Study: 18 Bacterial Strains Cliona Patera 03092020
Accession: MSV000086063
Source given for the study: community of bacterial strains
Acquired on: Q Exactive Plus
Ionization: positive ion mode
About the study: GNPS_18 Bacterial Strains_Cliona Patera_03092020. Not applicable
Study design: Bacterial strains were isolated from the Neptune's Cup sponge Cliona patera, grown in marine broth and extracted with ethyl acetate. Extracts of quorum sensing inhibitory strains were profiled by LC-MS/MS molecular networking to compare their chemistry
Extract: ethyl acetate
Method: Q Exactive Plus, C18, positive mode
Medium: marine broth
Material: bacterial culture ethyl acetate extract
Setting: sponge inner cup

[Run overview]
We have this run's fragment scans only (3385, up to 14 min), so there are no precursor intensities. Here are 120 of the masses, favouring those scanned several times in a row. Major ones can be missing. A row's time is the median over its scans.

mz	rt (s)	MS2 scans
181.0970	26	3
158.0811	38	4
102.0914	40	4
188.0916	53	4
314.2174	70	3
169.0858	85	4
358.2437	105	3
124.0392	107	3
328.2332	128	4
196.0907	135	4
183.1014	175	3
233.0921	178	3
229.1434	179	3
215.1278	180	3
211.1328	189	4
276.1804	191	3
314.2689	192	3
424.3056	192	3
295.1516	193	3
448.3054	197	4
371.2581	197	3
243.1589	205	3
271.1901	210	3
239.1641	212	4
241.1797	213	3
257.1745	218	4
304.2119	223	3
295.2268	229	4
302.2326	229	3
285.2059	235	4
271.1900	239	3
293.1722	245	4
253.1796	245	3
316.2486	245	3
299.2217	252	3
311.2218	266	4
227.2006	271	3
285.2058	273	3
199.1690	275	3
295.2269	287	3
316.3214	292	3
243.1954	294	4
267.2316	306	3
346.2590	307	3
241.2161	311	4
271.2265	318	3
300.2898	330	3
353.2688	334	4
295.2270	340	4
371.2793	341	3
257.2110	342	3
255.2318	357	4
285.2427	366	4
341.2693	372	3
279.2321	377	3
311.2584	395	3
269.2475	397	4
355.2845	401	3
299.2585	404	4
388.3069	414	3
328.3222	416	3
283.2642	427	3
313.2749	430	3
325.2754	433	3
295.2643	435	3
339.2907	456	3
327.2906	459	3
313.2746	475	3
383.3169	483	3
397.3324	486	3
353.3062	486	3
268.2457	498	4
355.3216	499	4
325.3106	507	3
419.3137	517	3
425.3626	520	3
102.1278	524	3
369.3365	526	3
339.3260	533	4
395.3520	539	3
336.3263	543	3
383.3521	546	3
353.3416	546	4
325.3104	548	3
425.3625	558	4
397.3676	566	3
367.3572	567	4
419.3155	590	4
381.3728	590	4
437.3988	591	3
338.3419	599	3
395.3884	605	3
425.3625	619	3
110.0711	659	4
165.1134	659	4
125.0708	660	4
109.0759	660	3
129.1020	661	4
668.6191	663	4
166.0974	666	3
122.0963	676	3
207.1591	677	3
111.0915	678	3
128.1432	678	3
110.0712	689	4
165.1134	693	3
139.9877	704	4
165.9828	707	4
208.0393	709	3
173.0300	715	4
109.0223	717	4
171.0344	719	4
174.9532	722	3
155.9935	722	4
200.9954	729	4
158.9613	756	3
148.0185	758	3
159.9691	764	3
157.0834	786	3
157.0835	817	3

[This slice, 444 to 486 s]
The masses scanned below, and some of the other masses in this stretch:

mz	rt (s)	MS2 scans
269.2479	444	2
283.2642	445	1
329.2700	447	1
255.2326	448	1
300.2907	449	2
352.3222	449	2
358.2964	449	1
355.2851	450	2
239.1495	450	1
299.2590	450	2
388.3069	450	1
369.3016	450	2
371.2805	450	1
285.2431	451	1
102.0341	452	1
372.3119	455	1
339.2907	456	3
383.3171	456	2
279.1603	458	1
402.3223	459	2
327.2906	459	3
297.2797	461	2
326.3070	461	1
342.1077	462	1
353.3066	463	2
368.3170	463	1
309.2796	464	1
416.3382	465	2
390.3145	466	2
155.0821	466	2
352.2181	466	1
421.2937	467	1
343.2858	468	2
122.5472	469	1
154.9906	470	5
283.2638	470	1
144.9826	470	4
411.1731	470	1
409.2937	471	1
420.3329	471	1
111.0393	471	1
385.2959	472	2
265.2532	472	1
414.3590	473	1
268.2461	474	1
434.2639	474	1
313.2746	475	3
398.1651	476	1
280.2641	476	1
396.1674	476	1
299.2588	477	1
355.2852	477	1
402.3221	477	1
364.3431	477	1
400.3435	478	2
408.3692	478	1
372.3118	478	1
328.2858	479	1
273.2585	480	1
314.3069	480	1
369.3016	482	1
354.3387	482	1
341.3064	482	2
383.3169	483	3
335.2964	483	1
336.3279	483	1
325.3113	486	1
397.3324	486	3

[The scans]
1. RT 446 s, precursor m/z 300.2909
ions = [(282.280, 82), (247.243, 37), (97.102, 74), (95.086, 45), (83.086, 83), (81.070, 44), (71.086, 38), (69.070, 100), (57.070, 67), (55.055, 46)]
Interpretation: Ion formula C18H38NO2+; adduct and structure open. Likely class: Fatty Acyls.

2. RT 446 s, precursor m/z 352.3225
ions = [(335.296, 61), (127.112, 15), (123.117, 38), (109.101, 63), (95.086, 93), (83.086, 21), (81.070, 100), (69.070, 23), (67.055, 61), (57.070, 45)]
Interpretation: A weak lead: FA 22:3, C22H38O2, [M+NH4]+.

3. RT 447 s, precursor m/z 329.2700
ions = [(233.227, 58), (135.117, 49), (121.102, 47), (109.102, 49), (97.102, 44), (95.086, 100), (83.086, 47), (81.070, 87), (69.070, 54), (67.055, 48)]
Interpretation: Fragment formulas: 233.227 C17H29+, 95.086 C7H11+, 81.070 C6H9+. Ion C19H37O4+, likely [M+H]+ of C19H36O4; structure open. Likely class: Fatty Acyls.

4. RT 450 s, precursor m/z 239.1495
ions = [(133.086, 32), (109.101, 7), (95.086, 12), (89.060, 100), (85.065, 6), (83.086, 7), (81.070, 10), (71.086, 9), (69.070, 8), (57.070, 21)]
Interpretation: Assigned product ions: 133.086 C6H13O3+, 89.060 C4H9O2+. Ion formula C10H23O6+; adduct and structure open.

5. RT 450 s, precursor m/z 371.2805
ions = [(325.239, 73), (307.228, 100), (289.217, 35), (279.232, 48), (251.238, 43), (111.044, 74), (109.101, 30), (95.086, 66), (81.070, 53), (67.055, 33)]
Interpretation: Ion C21H39O5+, likely [M+H]+ of C21H38O5; structure open.

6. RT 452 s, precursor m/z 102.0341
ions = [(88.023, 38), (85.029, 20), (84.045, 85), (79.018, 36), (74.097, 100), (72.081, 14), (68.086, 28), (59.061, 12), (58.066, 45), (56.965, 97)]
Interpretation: No annotation.

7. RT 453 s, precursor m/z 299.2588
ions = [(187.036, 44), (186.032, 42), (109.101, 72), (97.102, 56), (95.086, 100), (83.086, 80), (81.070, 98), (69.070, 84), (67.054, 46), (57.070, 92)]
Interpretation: Fragment formulas: 95.086 C7H11+, 81.070 C6H9+, 57.070 C4H9+. Ion formula C18H35O3+; adduct and structure open.

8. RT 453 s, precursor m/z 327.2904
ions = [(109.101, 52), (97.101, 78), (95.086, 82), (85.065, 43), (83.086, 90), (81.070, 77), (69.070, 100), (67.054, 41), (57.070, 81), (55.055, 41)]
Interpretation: Assigned ions: 83.086 C6H11+, 69.070 C5H9+. Level 3: related to FA 18:1, with +C2H4O (+44.0262 Da). Likely C20H38O3, observed as [M+H]+. Treat the relationship as a lead only.

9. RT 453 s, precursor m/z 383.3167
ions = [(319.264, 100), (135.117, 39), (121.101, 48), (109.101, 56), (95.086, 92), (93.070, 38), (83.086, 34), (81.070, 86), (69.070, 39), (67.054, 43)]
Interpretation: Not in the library, but it fragments like MG 18:3 offset by +30.0470 = +C2H6. Ion C23H43O4+, neutral C23H42O4. The link is tentative.

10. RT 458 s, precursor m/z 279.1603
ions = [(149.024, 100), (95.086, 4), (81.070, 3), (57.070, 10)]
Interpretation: Ion C16H23O4+, likely [M+H]+ of C16H22O4; structure open. Likely class: Benzene and substituted derivatives.

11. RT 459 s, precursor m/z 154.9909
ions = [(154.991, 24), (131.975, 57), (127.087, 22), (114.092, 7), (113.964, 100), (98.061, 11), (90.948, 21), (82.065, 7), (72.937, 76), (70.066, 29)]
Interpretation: Reads as iron adduct ion (FeC4H7N2O+).

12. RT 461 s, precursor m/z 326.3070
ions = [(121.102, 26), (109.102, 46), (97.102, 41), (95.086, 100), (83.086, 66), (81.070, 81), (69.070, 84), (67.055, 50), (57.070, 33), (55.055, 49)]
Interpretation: Ion formula C20H40NO2+; adduct and structure open.

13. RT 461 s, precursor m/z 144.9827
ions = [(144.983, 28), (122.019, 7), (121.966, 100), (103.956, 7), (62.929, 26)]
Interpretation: Reads as inorganic or metal-containing ion.

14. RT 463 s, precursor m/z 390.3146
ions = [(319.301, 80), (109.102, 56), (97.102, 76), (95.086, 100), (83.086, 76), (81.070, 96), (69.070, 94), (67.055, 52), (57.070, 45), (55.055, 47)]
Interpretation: Candidate ion formulas, none certain: C28H40N+ 0.42. By mass alone: 97.102 C7H13+, 95.086 C7H11+, 83.086 C6H11+, 81.070 C6H9+, 69.070 C5H9+.

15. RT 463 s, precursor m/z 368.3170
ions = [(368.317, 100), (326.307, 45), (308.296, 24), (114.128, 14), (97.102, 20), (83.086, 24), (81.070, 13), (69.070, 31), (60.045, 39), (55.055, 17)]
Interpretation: Fragment formulas: 326.307 C20H40NO2+, 308.296 C20H38NO+, 97.102 C7H13+, 83.086 C6H11+, 69.070 C5H9+, 60.045 C2H6NO+. Ion formula C22H42NO3+; adduct and structure open.

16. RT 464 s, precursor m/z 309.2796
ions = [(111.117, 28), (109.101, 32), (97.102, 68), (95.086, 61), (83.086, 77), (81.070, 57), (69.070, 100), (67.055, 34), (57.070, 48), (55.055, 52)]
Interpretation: Elutes with scan 8, and the two masses fit one molecule, C20H38O3, as [M+H]+ there and [M+H-H2O]+ here. That would make the ion C20H37O2+.

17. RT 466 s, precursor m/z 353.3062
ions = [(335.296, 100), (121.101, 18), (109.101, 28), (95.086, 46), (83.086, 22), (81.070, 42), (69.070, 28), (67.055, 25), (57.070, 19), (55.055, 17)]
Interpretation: Assigned ions: 335.296 C22H39O2+, 95.086 C7H11+, 81.070 C6H9+, 69.070 C5H9+. Ion formula C22H41O3+; adduct and structure open.

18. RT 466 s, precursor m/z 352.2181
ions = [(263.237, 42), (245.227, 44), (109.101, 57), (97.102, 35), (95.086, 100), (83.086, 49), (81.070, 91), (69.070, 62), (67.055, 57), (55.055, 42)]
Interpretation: By mass alone: 109.101 C8H13+, 95.086 C7H11+, 81.070 C6H9+, 69.070 C5H9+, 67.055 C5H7+.

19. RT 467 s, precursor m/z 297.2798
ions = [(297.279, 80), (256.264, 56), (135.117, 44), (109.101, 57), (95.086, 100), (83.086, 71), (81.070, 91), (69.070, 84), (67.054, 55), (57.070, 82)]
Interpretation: Ion formula C19H37O2+; adduct and structure open.

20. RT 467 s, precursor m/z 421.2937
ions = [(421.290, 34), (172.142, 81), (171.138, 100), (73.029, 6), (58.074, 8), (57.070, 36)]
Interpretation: Tentative composition C23H42NaO5+. This ion alone may not settle the call.

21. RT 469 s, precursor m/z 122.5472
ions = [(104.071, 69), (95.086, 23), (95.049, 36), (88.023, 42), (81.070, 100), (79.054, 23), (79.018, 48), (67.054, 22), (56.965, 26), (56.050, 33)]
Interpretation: Not annotated.

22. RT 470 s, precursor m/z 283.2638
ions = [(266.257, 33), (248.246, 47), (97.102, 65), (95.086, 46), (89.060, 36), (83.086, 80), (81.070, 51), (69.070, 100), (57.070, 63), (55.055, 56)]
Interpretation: Fragments: 97.102 C7H13+, 83.086 C6H11+, 69.070 C5H9+, 57.070 C4H9+. Ion formula C18H35O2+; adduct and structure open.

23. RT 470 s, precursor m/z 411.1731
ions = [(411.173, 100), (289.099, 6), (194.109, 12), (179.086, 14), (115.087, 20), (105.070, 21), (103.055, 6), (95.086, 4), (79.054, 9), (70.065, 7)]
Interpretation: Candidate ion formulas, none certain: C23H27N2O3S+ 0.46. By mass alone: 115.087 C5H11N2O+, 105.070 C8H9+, 103.055 C8H7+, 79.054 C6H7+, 70.065 C4H8N+. Often a marker: 70.065 (proline immonium); isomers are possible.

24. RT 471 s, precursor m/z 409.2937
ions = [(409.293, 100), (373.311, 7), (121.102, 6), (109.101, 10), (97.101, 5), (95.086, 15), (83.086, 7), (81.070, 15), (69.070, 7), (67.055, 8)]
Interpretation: Ion formula C24H41O5+; adduct and structure open.

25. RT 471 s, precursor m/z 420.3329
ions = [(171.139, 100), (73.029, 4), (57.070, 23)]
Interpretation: [M+NH4]+ of C22H42O6, probably Triethylene glycol bis(2-ethylhexanoate), CCCCC(CC)C(=O)OCCOCCOCCOC(=O)C(CC)CCCC.
Ranked candidates for C22H42O6 [M+NH4]+:
Triethylene glycol bis(2-ethylhexanoate), CCCCC(CC)C(=O)OCCOCCOCCOC(=O)C(CC)CCCC, p=77%
not listed, p=23%

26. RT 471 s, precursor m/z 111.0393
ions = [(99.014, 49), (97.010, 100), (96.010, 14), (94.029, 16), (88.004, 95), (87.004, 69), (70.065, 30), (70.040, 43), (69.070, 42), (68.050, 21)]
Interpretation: No annotation.

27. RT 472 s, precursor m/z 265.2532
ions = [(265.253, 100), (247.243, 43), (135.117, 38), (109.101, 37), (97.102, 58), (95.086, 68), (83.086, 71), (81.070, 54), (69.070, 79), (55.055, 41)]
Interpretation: Peaks explained: 247.243 C18H31+, 97.102 C7H13+, 95.086 C7H11+, 83.086 C6H11+, 81.070 C6H9+, 69.070 C5H9+. Ion formula C18H33O+; adduct and structure open.

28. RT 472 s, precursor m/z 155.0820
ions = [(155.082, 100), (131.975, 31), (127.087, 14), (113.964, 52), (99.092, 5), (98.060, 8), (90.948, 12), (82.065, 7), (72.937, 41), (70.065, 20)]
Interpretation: Fragments: 127.087 C6H11N2O+, 70.065 C4H8N+. Ion formula C7H11N2O2+; adduct and structure open.

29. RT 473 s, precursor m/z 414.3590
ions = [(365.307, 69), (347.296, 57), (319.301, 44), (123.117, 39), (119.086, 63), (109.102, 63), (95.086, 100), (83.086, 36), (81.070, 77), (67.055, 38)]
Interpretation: Ion C24H48NO4+, likely [M+NH4]+ of C24H44O4; structure open.

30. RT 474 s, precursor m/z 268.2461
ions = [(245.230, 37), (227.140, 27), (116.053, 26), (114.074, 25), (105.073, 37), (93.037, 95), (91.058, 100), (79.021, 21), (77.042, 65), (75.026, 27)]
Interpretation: No annotation.

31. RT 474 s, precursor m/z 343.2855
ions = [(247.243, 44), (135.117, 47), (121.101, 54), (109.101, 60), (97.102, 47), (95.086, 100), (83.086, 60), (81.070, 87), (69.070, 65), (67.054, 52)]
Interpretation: [M+H]+ of C20H38O4; a weak lead is Eicosanedioic acid, O=C(O)CCCCCCCCCCCCCCCCCCC(=O)O or something close to it.
Ranked candidates for C20H38O4 [M+H]+:
Eicosanedioic acid, O=C(O)CCCCCCCCCCCCCCCCCCC(=O)O, p=42%
not listed, p=58%

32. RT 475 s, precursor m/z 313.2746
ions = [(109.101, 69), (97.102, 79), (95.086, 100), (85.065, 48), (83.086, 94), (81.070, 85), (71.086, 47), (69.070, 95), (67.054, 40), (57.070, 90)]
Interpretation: Ion formula C19H37O3+; adduct and structure open. Likely class: Fatty Acyls.

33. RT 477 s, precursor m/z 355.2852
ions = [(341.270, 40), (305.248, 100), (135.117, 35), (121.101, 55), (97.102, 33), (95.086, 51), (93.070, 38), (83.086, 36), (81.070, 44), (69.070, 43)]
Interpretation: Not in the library, but it fragments like Rangiformic acid (CCCCCCCCCCCCCCC(C(=O)OC)C(CC(=O)O)C(=O)O) offset by -31.9898 = -O2. Formula C21H38O4, [M+H]+. The link is tentative.

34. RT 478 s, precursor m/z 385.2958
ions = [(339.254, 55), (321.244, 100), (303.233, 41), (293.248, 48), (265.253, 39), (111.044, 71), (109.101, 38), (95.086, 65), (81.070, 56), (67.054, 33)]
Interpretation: Ion formula C22H41O5+; adduct and structure open.

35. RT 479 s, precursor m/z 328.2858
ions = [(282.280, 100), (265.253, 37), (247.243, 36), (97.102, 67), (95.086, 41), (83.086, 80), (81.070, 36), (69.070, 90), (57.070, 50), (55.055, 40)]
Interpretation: Ion C19H38NO3+, likely [M+H]+ of C19H37NO3; structure open.

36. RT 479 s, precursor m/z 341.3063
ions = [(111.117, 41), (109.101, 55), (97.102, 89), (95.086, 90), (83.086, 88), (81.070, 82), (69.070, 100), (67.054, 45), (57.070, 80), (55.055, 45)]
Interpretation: Ion formula C21H41O3+; adduct and structure open.

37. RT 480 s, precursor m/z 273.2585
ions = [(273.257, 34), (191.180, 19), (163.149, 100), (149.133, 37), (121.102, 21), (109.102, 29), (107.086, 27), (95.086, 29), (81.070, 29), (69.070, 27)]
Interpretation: Ion formula C20H33+; adduct and structure open.

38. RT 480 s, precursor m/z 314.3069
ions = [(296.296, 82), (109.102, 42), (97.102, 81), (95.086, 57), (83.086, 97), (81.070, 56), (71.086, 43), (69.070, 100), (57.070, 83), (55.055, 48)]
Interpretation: Ion formula C19H40NO2+; adduct and structure open. Likely class: Fatty Acyls.

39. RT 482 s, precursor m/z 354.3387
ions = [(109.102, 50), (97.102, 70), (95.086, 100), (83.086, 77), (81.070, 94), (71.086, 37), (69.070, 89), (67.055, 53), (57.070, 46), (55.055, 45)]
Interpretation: Ion formula C22H44NO2+; adduct and structure open.

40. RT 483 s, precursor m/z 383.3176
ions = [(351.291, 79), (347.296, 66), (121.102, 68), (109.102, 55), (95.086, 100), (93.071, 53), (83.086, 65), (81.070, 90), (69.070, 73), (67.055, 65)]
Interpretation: Fragment formulas: 351.291 C22H39O3+, 95.086 C7H11+, 81.070 C6H9+, 69.070 C5H9+. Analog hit: FA 18:1;O methyl ester | [M+H-H2O]+ | delta +88.0524 | +C4H8O2. That gives C23H43O4+. Treat the relationship as a lead only.

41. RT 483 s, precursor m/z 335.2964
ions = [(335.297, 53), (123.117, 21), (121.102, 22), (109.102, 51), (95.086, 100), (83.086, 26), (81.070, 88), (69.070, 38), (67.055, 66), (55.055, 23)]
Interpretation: Assigned product ions: 95.086 C7H11+, 81.070 C6H9+, 67.055 C5H7+. Ion formula C22H39O2+; adduct and structure open.

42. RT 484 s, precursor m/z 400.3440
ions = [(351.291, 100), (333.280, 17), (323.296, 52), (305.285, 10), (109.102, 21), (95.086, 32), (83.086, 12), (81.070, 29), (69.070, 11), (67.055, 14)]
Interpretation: Ion C23H46NO4+, likely [M+NH4]+ of C23H42O4; structure open.

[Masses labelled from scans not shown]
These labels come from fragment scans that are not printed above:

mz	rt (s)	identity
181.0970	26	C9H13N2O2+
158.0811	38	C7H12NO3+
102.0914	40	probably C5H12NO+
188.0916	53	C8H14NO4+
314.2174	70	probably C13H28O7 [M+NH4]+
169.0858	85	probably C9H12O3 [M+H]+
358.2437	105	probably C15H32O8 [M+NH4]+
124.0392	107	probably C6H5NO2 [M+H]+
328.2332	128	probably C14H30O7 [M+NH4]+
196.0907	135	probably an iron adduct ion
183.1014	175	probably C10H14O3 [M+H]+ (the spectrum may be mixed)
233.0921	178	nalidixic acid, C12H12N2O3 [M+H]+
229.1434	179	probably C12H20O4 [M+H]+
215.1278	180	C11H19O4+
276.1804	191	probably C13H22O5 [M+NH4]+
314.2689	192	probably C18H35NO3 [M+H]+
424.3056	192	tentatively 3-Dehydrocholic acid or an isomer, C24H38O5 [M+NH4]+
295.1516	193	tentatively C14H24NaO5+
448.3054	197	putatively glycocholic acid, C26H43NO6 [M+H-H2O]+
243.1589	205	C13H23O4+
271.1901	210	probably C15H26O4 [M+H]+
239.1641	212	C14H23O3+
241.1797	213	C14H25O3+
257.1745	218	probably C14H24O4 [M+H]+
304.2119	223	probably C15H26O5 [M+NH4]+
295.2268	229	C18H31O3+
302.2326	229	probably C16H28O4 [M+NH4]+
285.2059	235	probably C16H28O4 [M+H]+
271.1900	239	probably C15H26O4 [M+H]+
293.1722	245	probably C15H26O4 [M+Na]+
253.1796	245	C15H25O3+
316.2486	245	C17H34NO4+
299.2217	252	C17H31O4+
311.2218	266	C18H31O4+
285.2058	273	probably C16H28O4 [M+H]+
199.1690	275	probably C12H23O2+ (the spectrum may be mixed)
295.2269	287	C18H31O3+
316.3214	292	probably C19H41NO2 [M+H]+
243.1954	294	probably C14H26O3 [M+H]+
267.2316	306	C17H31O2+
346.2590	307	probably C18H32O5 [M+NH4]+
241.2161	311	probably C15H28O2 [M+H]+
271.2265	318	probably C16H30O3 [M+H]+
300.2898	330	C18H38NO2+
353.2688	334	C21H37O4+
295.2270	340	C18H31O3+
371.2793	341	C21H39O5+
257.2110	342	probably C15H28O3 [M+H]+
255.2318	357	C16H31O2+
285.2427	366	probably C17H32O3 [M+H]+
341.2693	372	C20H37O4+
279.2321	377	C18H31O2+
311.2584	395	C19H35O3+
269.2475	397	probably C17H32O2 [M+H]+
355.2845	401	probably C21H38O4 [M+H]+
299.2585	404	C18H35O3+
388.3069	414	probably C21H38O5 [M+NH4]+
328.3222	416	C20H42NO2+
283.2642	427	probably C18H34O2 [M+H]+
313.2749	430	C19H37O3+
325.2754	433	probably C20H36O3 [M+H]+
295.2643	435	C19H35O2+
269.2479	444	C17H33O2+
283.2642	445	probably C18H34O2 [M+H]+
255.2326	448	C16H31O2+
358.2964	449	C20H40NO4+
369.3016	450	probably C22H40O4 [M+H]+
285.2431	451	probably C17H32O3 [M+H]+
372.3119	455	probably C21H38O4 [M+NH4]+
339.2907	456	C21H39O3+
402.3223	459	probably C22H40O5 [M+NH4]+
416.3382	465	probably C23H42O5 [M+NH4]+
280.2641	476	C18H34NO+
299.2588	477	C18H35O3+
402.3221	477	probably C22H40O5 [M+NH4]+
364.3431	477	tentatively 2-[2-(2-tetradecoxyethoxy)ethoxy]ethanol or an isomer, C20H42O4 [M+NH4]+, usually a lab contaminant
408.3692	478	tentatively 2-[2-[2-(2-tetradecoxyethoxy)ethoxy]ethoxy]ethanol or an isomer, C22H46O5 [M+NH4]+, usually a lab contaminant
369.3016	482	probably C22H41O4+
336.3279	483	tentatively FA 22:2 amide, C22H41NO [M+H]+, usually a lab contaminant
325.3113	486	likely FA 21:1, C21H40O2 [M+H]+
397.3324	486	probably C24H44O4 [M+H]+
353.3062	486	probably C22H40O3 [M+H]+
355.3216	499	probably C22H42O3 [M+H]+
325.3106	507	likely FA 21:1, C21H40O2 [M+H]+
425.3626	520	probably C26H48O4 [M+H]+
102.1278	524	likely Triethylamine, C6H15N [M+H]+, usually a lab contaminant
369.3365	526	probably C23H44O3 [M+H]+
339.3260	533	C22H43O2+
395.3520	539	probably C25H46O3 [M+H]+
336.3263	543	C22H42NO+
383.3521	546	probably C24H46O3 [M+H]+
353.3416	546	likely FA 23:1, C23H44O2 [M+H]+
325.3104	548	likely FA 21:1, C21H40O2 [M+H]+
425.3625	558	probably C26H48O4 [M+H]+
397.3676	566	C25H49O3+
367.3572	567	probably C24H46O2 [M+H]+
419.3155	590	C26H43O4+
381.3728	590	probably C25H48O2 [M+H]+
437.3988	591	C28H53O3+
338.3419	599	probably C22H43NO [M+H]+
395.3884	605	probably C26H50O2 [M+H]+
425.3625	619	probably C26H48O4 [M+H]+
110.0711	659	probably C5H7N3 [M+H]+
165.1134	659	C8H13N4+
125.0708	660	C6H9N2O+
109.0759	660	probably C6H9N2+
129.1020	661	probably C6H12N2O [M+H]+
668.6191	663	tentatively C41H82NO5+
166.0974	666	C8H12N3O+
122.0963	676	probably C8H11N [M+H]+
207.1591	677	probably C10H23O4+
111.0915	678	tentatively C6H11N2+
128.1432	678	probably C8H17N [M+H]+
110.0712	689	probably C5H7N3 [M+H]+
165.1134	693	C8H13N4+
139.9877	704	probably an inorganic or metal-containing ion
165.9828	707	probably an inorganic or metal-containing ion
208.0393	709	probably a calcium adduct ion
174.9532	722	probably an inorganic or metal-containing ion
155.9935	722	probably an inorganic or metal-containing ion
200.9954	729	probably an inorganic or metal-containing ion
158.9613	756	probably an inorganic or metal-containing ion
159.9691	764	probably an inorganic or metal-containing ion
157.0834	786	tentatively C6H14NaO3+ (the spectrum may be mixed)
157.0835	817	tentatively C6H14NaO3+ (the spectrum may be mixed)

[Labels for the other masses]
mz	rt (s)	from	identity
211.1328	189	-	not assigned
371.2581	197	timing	probably [M+H-2H2O]+ of the molecule that gives 424.3056 (tentatively 3-Dehydrocholic acid or an isomer)
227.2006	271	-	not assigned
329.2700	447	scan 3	probably C19H36O4 [M+H]+
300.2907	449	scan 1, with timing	probably [M+NH4]+ of the molecule that gives 283.2642 (C18H34O2)
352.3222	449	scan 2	tentatively FA 22:3, C22H38O2 [M+NH4]+
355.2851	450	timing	probably [M+H]+ of the molecule that gives 372.3119 (C21H38O4)
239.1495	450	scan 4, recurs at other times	C10H23O6+ (perhaps background, or a peak's tail)
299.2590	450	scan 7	C18H35O3+
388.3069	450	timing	probably [M+NH4]+ of the molecule that gives 371.2805 (C21H38O5)
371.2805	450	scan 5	probably C21H38O5 [M+H]+
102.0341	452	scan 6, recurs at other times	not assigned (perhaps background, or a peak's tail)
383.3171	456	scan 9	C23H43O4+
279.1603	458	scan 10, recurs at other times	probably C16H22O4 [M+H]+ (perhaps background, or a peak's tail)
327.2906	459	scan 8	probably C20H38O3 [M+H]+
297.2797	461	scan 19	C19H37O2+
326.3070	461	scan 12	C20H40NO2+
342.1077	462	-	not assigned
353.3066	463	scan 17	C22H41O3+
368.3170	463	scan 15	C22H42NO3+
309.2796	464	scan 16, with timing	probably [M+H-H2O]+ of the molecule that gives 327.2906 (C20H38O3)
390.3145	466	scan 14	not assigned
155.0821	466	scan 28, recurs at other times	probably C7H11N2O2+ (perhaps background, or a peak's tail)
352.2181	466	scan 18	not assigned
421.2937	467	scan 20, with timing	probably [M+Na]+ of the molecule that gives 416.3382 (C23H42O5)
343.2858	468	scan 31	tentatively Eicosanedioic acid or an isomer, C20H38O4 [M+H]+
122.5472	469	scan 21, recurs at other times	not assigned (perhaps background, or a peak's tail)
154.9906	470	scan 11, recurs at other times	probably an iron adduct ion (perhaps background, or a peak's tail)
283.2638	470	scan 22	C18H35O2+
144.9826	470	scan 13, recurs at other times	probably an inorganic or metal-containing ion (perhaps background, or a peak's tail)
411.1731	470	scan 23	not assigned
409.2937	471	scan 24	C24H41O5+
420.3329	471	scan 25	likely Triethylene glycol bis(2-ethylhexanoate), C22H42O6 [M+NH4]+, usually a lab contaminant
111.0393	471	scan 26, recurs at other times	not assigned (perhaps background, or a peak's tail)
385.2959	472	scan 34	C22H41O5+
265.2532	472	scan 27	C18H33O+
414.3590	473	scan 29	probably C24H44O4 [M+NH4]+
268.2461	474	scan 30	not assigned
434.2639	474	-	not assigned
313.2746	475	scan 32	C19H37O3+
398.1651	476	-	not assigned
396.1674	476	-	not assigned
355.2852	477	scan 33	probably C21H38O4 [M+H]+
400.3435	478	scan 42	probably C23H42O4 [M+NH4]+
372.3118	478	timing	probably [M+NH4]+ of the molecule that gives 355.2852 (C21H38O4)
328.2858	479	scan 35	probably C19H37NO3 [M+H]+
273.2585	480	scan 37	C20H33+
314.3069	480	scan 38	C19H40NO2+
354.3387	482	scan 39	C22H44NO2+
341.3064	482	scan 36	C21H41O3+
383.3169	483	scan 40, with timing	probably [M+H]+ of the molecule that gives 400.3435 (C23H42O4)
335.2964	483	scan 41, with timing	probably [M+H-H2O]+ of the molecule that gives 353.3062 (C22H40O3)
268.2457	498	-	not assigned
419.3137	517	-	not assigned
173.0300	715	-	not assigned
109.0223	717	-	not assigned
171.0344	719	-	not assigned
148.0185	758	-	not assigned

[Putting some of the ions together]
- At 192 s, 2 masses probably come from one molecule, tentatively 3-Dehydrocholic acid or an isomer (C24H38O5): 424.3056 [M+NH4]+ and 371.2581 [M+H-2H2O]+.
- At 445 s, 2 masses probably come from one molecule, C18H34O2: 283.2642 [M+H]+ and 300.2907 [M+NH4]+.
- At 450 s, 2 masses probably come from one molecule, C21H38O5: 371.2805 [M+H]+ and 388.3069 [M+NH4]+.
- At 455 s, 2 masses probably come from one molecule, C21H38O4: 372.3119 [M+NH4]+ and 355.2851 [M+H]+.
- At 459 s, 2 masses probably come from one molecule, C20H38O3: 327.2906 [M+H]+ and 309.2796 [M+H-H2O]+.
- At 465 s, 2 masses probably come from one molecule, C23H42O5: 416.3382 [M+NH4]+ and 421.2937 [M+Na]+.
- At 477 s, 2 masses probably come from one molecule, C21H38O4: 355.2852 [M+H]+ and 372.3118 [M+NH4]+.
- At 478 s, 2 masses probably come from one molecule, C23H42O4: 400.3435 [M+NH4]+ and 383.3169 [M+H]+.
- At 486 s, 2 masses probably come from one molecule, C22H40O3: 353.3062 [M+H]+ and 335.2964 [M+H-H2O]+.